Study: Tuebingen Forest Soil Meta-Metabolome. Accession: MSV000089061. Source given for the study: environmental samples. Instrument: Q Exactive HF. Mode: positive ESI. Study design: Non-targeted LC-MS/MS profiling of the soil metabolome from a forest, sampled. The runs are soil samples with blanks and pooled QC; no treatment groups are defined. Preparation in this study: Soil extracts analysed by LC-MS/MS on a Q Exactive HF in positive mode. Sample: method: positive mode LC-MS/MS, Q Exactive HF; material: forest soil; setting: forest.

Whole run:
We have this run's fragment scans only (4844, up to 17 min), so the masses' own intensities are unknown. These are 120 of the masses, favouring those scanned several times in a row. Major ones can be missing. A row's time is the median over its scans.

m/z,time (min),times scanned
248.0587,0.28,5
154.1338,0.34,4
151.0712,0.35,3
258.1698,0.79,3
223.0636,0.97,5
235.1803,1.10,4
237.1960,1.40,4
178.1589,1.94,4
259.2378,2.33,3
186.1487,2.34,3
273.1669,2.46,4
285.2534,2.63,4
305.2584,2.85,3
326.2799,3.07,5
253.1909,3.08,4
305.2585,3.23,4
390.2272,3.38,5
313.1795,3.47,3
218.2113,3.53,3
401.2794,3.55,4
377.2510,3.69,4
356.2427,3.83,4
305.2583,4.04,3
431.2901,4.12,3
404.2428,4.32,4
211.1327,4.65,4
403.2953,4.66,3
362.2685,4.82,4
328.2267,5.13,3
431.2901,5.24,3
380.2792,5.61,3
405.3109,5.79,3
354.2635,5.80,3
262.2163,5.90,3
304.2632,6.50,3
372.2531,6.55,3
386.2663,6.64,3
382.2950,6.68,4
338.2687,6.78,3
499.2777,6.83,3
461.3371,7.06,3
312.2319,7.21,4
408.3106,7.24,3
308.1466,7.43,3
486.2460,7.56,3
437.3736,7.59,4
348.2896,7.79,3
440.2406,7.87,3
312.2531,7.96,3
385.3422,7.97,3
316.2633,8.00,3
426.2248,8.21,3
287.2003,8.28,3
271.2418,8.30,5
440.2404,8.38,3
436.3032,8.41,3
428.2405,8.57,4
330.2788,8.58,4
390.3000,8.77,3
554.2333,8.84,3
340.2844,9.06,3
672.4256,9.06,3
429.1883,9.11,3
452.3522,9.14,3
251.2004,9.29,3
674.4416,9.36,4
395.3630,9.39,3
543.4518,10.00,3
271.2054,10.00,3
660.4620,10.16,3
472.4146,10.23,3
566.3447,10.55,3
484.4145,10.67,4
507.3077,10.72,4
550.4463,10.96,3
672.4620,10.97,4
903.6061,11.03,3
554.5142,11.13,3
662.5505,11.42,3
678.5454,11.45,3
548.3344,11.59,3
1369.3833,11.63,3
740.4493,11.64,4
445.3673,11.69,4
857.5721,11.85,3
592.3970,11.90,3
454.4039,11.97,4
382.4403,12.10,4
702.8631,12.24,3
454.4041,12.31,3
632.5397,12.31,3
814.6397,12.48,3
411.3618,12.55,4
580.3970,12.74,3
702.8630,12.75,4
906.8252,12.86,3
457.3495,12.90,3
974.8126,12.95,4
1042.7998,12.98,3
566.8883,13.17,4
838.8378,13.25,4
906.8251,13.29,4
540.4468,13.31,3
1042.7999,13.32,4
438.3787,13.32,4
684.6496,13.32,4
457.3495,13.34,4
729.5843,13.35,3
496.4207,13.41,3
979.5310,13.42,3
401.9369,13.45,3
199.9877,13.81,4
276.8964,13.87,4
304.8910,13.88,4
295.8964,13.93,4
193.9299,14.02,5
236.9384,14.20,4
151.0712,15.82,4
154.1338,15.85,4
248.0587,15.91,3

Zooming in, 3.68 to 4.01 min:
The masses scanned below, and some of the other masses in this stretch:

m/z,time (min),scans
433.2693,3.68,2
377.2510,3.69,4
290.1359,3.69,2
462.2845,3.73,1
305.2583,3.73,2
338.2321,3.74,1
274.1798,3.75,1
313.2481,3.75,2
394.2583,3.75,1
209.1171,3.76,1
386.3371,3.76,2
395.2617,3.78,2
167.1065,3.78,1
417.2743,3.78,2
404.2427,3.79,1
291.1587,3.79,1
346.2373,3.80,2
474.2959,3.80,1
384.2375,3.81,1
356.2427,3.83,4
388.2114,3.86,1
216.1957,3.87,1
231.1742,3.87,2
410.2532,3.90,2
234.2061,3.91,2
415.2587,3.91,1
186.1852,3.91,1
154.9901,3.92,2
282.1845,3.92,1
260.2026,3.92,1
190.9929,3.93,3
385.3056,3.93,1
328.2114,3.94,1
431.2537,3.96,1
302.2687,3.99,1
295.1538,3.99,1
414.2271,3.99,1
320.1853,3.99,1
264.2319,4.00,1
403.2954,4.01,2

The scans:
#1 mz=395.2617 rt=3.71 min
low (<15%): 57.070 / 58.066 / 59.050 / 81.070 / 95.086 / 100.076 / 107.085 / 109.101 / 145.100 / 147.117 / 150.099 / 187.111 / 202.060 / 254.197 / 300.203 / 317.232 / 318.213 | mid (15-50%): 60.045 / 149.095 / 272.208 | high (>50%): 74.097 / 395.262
Ion formula C22H36NO5+; adduct and structure open. What was isolated is the M+1 isotope of that ion.

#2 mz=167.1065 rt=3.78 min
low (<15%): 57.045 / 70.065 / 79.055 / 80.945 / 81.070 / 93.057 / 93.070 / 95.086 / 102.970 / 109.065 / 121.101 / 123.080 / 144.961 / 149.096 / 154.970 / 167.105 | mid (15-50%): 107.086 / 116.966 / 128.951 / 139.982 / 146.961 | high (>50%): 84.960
Likely formula C10H14O2 ([M+H]+, ion C10H15O2+). Much of the strong signal is not assigned to this ion.

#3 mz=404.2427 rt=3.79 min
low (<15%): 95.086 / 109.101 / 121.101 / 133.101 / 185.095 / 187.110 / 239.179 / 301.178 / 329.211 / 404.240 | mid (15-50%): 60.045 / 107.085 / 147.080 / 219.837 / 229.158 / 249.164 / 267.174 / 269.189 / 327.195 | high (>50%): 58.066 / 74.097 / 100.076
Ion formula C23H34NO5+; adduct and structure open. A better scan would help confirm this.
Assigned peaks: 95.086: C7H11+; 107.085: C8H11+; 109.101: C8H13+; 147.080: C10H11O+; 229.158: C16H21O+; 239.179: C18H23+; 267.174: C19H23O+; 327.195: C21H27O3+; 329.211: C21H29O3+; 404.240: C23H34NO5+ (precursor)

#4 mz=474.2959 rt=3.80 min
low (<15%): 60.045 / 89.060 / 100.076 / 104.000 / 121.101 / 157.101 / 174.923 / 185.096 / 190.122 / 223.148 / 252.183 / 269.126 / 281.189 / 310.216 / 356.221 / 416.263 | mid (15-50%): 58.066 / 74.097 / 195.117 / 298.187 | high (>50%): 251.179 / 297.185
Fragments with one fitting formula: 157.101 C12H13+, 100.076 C5H10NO+, 89.060 C4H9O2+, 74.097 C4H12N+, 58.066 C3H8N+.

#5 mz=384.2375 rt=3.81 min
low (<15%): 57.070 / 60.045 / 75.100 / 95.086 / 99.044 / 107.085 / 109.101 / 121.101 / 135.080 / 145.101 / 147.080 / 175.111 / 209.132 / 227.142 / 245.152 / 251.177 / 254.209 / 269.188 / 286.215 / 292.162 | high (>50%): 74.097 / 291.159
Best ion formula, uncertain: C20H34NO6+.
Assigned peaks: 57.070: C4H9+; 95.086: C7H11+; 99.044: C5H7O2+; 107.085: C8H11+; 109.101: C8H13+; 135.080: C9H11O+; 147.080: C10H11O+; 175.111: C12H15O+; 209.132: C16H17+; 291.159: C17H23O4+

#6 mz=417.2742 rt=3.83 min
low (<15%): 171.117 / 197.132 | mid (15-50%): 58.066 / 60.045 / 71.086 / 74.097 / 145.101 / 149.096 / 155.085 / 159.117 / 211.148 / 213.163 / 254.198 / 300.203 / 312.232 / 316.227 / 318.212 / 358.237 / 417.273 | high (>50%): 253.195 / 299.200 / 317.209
Ion formula C24H37N2O4+; adduct and structure open. Another ion of the same compound would help confirm this.
Assigned peaks: 58.066: C3H8N+; 60.045: C2H6NO+; 71.086: C5H11+; 74.097: C4H12N+; 149.096: C10H13O+; 155.085: C12H11+; 171.117: C13H15+; 197.132: C15H17+; 211.148: C16H19+; 213.163: C16H21+; 253.195: C19H25+; 299.200: C20H27O2+; 312.232: C21H30NO+; 316.227: C20H30NO2+; 358.237: C22H32NO3+; 417.273: C24H37N2O4+ (precursor)

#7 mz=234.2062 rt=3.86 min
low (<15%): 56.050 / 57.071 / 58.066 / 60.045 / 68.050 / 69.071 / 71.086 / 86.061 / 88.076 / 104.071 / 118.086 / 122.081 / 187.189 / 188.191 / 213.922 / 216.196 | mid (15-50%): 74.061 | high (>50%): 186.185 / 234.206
Tentatively N,N-bis(2-hydroxyethyl)octan-1-amine oxide, CCCCCCCC[N+]([O-])(CCO)CCO (C12H27NO3, [M+H]+). Likely class: Organonitrogen compounds.
Assigned peaks: 56.050: C3H6N+; 57.071: C4H9+; 58.066: C3H8N+; 71.086: C5H11+; 74.061: C3H8NO+; 88.076: C4H10NO+; 118.086: C5H12NO2+; 122.081: C4H12NO3+; 186.185: C11H24NO+; 234.206: C12H28NO3+ (precursor)
Chance of each structure for C12H27NO3 [M+H]+: N,N-bis(2-hydroxyethyl)octan-1-amine oxide, CCCCCCCC[N+]([O-])(CCO)CCO, p=53%; CCCCC(CC)C[N+]([O-])(CCO)CCO (in silico), p=3%; not listed, p=44%

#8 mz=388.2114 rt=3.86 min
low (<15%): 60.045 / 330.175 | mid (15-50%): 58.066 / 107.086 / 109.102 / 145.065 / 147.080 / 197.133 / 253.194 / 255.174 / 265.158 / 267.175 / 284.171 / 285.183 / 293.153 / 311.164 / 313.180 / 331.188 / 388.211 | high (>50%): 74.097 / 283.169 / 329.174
Best ion formula, uncertain: C22H30NO5+.
Assigned peaks: 58.066: C3H8N+; 60.045: C2H6NO+; 74.097: C4H12N+; 107.086: C8H11+; 109.102: C8H13+; 145.065: C10H9O+; 147.080: C10H11O+; 197.133: C15H17+; 255.174: C18H23O+; 265.158: C19H21O+; 267.175: C19H23O+; 283.169: C19H23O2+; 293.153: C20H21O2+; 311.164: C20H23O3+; 313.180: C20H25O3+; 329.174: C20H25O4+; 388.211: C22H30NO5+ (precursor)

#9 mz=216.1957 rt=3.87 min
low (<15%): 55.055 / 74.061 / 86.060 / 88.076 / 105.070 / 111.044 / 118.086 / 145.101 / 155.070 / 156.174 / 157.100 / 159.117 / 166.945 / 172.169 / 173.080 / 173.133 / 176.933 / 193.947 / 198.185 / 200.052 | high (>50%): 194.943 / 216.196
Best ion formula, uncertain: C12H26NO2+.

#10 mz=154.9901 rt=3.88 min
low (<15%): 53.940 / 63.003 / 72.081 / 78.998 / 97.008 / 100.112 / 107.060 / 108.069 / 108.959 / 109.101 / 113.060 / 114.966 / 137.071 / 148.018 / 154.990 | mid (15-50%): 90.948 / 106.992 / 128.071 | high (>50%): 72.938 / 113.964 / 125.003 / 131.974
Reads as iron adduct ion (FeC4H7N2O+).

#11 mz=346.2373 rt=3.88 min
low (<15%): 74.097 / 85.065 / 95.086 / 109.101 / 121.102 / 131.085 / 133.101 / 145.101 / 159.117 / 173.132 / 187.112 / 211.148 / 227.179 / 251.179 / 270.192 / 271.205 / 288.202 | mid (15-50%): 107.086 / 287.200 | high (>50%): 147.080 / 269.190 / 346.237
Ion formula C21H32NO3+; adduct and structure open.
Assigned peaks: 74.097: C4H12N+; 85.065: C5H9O+; 95.086: C7H11+; 107.086: C8H11+; 109.101: C8H13+; 147.080: C10H11O+; 187.112: C13H15O+; 211.148: C16H19+; 227.179: C17H23+; 251.179: C19H23+; 269.190: C19H25O+; 287.200: C19H27O2+; 346.237: C21H32NO3+ (precursor)

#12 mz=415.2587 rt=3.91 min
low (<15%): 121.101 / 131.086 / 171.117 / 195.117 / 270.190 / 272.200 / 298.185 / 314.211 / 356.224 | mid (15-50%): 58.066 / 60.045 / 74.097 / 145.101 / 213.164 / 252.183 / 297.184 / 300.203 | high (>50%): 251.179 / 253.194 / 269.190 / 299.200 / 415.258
Best ion formula, uncertain: C24H35N2O4+.
Assigned peaks: 58.066: C3H8N+; 60.045: C2H6NO+; 74.097: C4H12N+; 171.117: C13H15+; 195.117: C15H15+; 213.164: C16H21+; 251.179: C19H23+; 253.194: C19H25+; 269.190: C19H25O+; 272.200: C18H26NO+; 299.200: C20H27O2+; 314.211: C20H28NO2+; 415.258: C24H35N2O4+ (precursor)

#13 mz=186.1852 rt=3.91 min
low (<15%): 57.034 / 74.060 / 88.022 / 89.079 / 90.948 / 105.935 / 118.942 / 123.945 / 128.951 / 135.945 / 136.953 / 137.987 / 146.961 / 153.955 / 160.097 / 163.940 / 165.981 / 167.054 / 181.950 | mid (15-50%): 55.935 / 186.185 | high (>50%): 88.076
Best ion formula, uncertain: C11H24NO+. Possibly formed in the source.
Assigned peaks: 57.034: C3H5O+; 74.060: C3H8NO+; 88.076: C4H10NO+; 186.185: C11H24NO+ (precursor)

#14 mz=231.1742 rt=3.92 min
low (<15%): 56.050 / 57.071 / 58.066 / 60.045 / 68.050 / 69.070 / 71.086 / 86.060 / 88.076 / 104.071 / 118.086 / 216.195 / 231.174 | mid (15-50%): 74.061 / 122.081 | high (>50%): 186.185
Ion formula C16H23O+; adduct and structure open. A better scan would help confirm this. Much of the strong signal is not assigned to this ion.

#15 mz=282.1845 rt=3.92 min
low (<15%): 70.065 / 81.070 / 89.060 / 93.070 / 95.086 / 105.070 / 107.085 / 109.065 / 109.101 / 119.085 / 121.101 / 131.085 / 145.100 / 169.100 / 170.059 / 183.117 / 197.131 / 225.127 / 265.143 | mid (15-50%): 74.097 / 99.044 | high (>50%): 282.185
Fragments with one fitting formula: 119.085 C9H11+, 109.101 C8H13+, 109.065 C7H9O+, 107.085 C8H11+, 105.070 C8H9+, 95.086 C7H11+, 93.070 C7H9+, 89.060 C4H9O2+, 81.070 C6H9+, 70.065 C4H8N+. Often a marker: 89.060 (polyethylene glycol unit), 70.065 (proline immonium); isomers are possible.

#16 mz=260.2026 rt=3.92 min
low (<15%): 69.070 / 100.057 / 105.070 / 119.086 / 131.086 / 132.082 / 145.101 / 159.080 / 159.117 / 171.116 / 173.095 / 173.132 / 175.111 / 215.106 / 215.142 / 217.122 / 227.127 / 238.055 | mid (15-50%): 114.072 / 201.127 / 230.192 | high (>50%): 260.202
Neutral losses: CH2O to 230.192. Fragments with one fitting formula: 119.086 C9H11+, 105.070 C8H9+.

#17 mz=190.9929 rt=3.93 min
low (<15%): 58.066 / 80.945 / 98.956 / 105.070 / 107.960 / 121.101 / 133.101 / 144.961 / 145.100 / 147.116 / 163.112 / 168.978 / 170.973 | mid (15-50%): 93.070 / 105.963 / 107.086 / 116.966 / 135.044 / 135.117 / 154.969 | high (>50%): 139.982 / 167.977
Reads as inorganic or metal-containing ion.

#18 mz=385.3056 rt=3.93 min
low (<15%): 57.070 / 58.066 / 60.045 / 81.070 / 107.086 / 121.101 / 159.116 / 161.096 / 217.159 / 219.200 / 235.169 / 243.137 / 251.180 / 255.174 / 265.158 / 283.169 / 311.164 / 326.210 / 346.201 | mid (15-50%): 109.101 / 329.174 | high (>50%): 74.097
Best ion formula, uncertain: C21H41N2O4+. Another ion of the same compound would help confirm this.
Assigned peaks: 57.070: C4H9+; 58.066: C3H8N+; 60.045: C2H6NO+; 74.097: C4H12N+; 81.070: C6H9+; 107.086: C8H11+; 109.101: C8H13+; 161.096: C11H13O+

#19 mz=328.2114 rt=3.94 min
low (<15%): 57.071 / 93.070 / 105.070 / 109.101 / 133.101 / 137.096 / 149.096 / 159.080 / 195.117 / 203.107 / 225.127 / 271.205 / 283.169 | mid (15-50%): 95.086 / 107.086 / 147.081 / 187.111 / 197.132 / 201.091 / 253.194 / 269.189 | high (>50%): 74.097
Best ion formula, uncertain: C17H30NO5+. The call may need more than this one scan.
Assigned peaks: 57.071: C4H9+; 74.097: C4H12N+; 93.070: C7H9+; 95.086: C7H11+; 105.070: C8H9+; 107.086: C8H11+; 109.101: C8H13+; 137.096: C9H13O+; 147.081: C10H11O+; 149.096: C10H13O+; 159.080: C11H11O+; 195.117: C15H15+; 197.132: C15H17+; 225.127: C16H17O+

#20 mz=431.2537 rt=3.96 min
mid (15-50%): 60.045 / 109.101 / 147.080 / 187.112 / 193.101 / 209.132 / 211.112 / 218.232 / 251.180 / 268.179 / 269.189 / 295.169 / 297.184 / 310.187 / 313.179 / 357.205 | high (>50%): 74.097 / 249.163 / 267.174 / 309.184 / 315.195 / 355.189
Best ion formula, uncertain: C24H35N2O5+.
Assigned peaks: 60.045: C2H6NO+; 74.097: C4H12N+; 109.101: C8H13+; 147.080: C10H11O+; 187.112: C13H15O+; 193.101: C15H13+; 209.132: C16H17+; 211.112: C15H15O+; 249.163: C19H21+; 251.180: C19H23+; 267.174: C19H23O+; 269.189: C19H25O+; 295.169: C20H23O2+; 309.184: C21H25O2+; 315.195: C20H27O3+

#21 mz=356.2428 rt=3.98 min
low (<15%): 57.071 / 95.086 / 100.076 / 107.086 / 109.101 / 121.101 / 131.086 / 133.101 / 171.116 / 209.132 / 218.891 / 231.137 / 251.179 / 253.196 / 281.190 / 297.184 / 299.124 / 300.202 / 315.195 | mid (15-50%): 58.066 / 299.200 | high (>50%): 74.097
Ion formula C19H34NO5+; adduct and structure open. A better scan would help confirm this.
Assigned peaks: 57.071: C4H9+; 95.086: C7H11+; 109.101: C8H13+; 171.116: C13H15+

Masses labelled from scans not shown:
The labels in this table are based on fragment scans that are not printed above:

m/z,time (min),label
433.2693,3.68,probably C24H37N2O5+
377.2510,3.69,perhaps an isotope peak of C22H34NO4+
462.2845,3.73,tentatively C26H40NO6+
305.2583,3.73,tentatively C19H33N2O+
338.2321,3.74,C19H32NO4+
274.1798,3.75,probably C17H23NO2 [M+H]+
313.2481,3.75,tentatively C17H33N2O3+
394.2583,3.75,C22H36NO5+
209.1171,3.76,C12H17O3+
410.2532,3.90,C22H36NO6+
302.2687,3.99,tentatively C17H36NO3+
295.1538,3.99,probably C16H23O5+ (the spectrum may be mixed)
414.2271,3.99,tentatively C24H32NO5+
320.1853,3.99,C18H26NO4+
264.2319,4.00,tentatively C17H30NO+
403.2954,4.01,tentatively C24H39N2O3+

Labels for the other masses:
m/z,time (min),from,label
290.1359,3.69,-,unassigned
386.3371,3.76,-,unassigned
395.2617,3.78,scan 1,perhaps an isotope peak of C22H36NO5+
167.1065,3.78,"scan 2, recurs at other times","probably C10H14O2 [M+H]+ (the spectrum may be mixed) (perhaps background, or a peak's tail)"
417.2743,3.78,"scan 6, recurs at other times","probably C24H37N2O4+ (perhaps background, or a peak's tail)"
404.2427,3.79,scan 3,probably C23H34NO5+
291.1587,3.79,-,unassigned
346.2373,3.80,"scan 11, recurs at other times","C21H32NO3+ (perhaps background, or a peak's tail)"
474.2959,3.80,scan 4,unassigned
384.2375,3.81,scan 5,tentatively C20H34NO6+
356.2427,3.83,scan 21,probably C19H34NO5+
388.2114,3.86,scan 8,tentatively C22H30NO5+
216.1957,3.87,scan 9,tentatively C12H26NO2+
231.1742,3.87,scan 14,probably C16H23O+ (the spectrum may be mixed)
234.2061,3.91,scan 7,"tentatively N,N-bis(2-hydroxyethyl)octan-1-amine oxide, C12H27NO3 [M+H]+, usually a lab contaminant"
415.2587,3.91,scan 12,tentatively C24H35N2O4+
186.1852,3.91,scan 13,tentatively C11H24NO+
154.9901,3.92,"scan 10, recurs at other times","probably an iron adduct ion (perhaps background, or a peak's tail)"
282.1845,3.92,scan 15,unassigned
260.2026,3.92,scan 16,unassigned
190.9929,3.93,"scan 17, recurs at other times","probably an inorganic or metal-containing ion (perhaps background, or a peak's tail)"
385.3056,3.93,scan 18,tentatively C21H41N2O4+
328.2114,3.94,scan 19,tentatively C17H30NO5+
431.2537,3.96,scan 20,tentatively C24H35N2O5+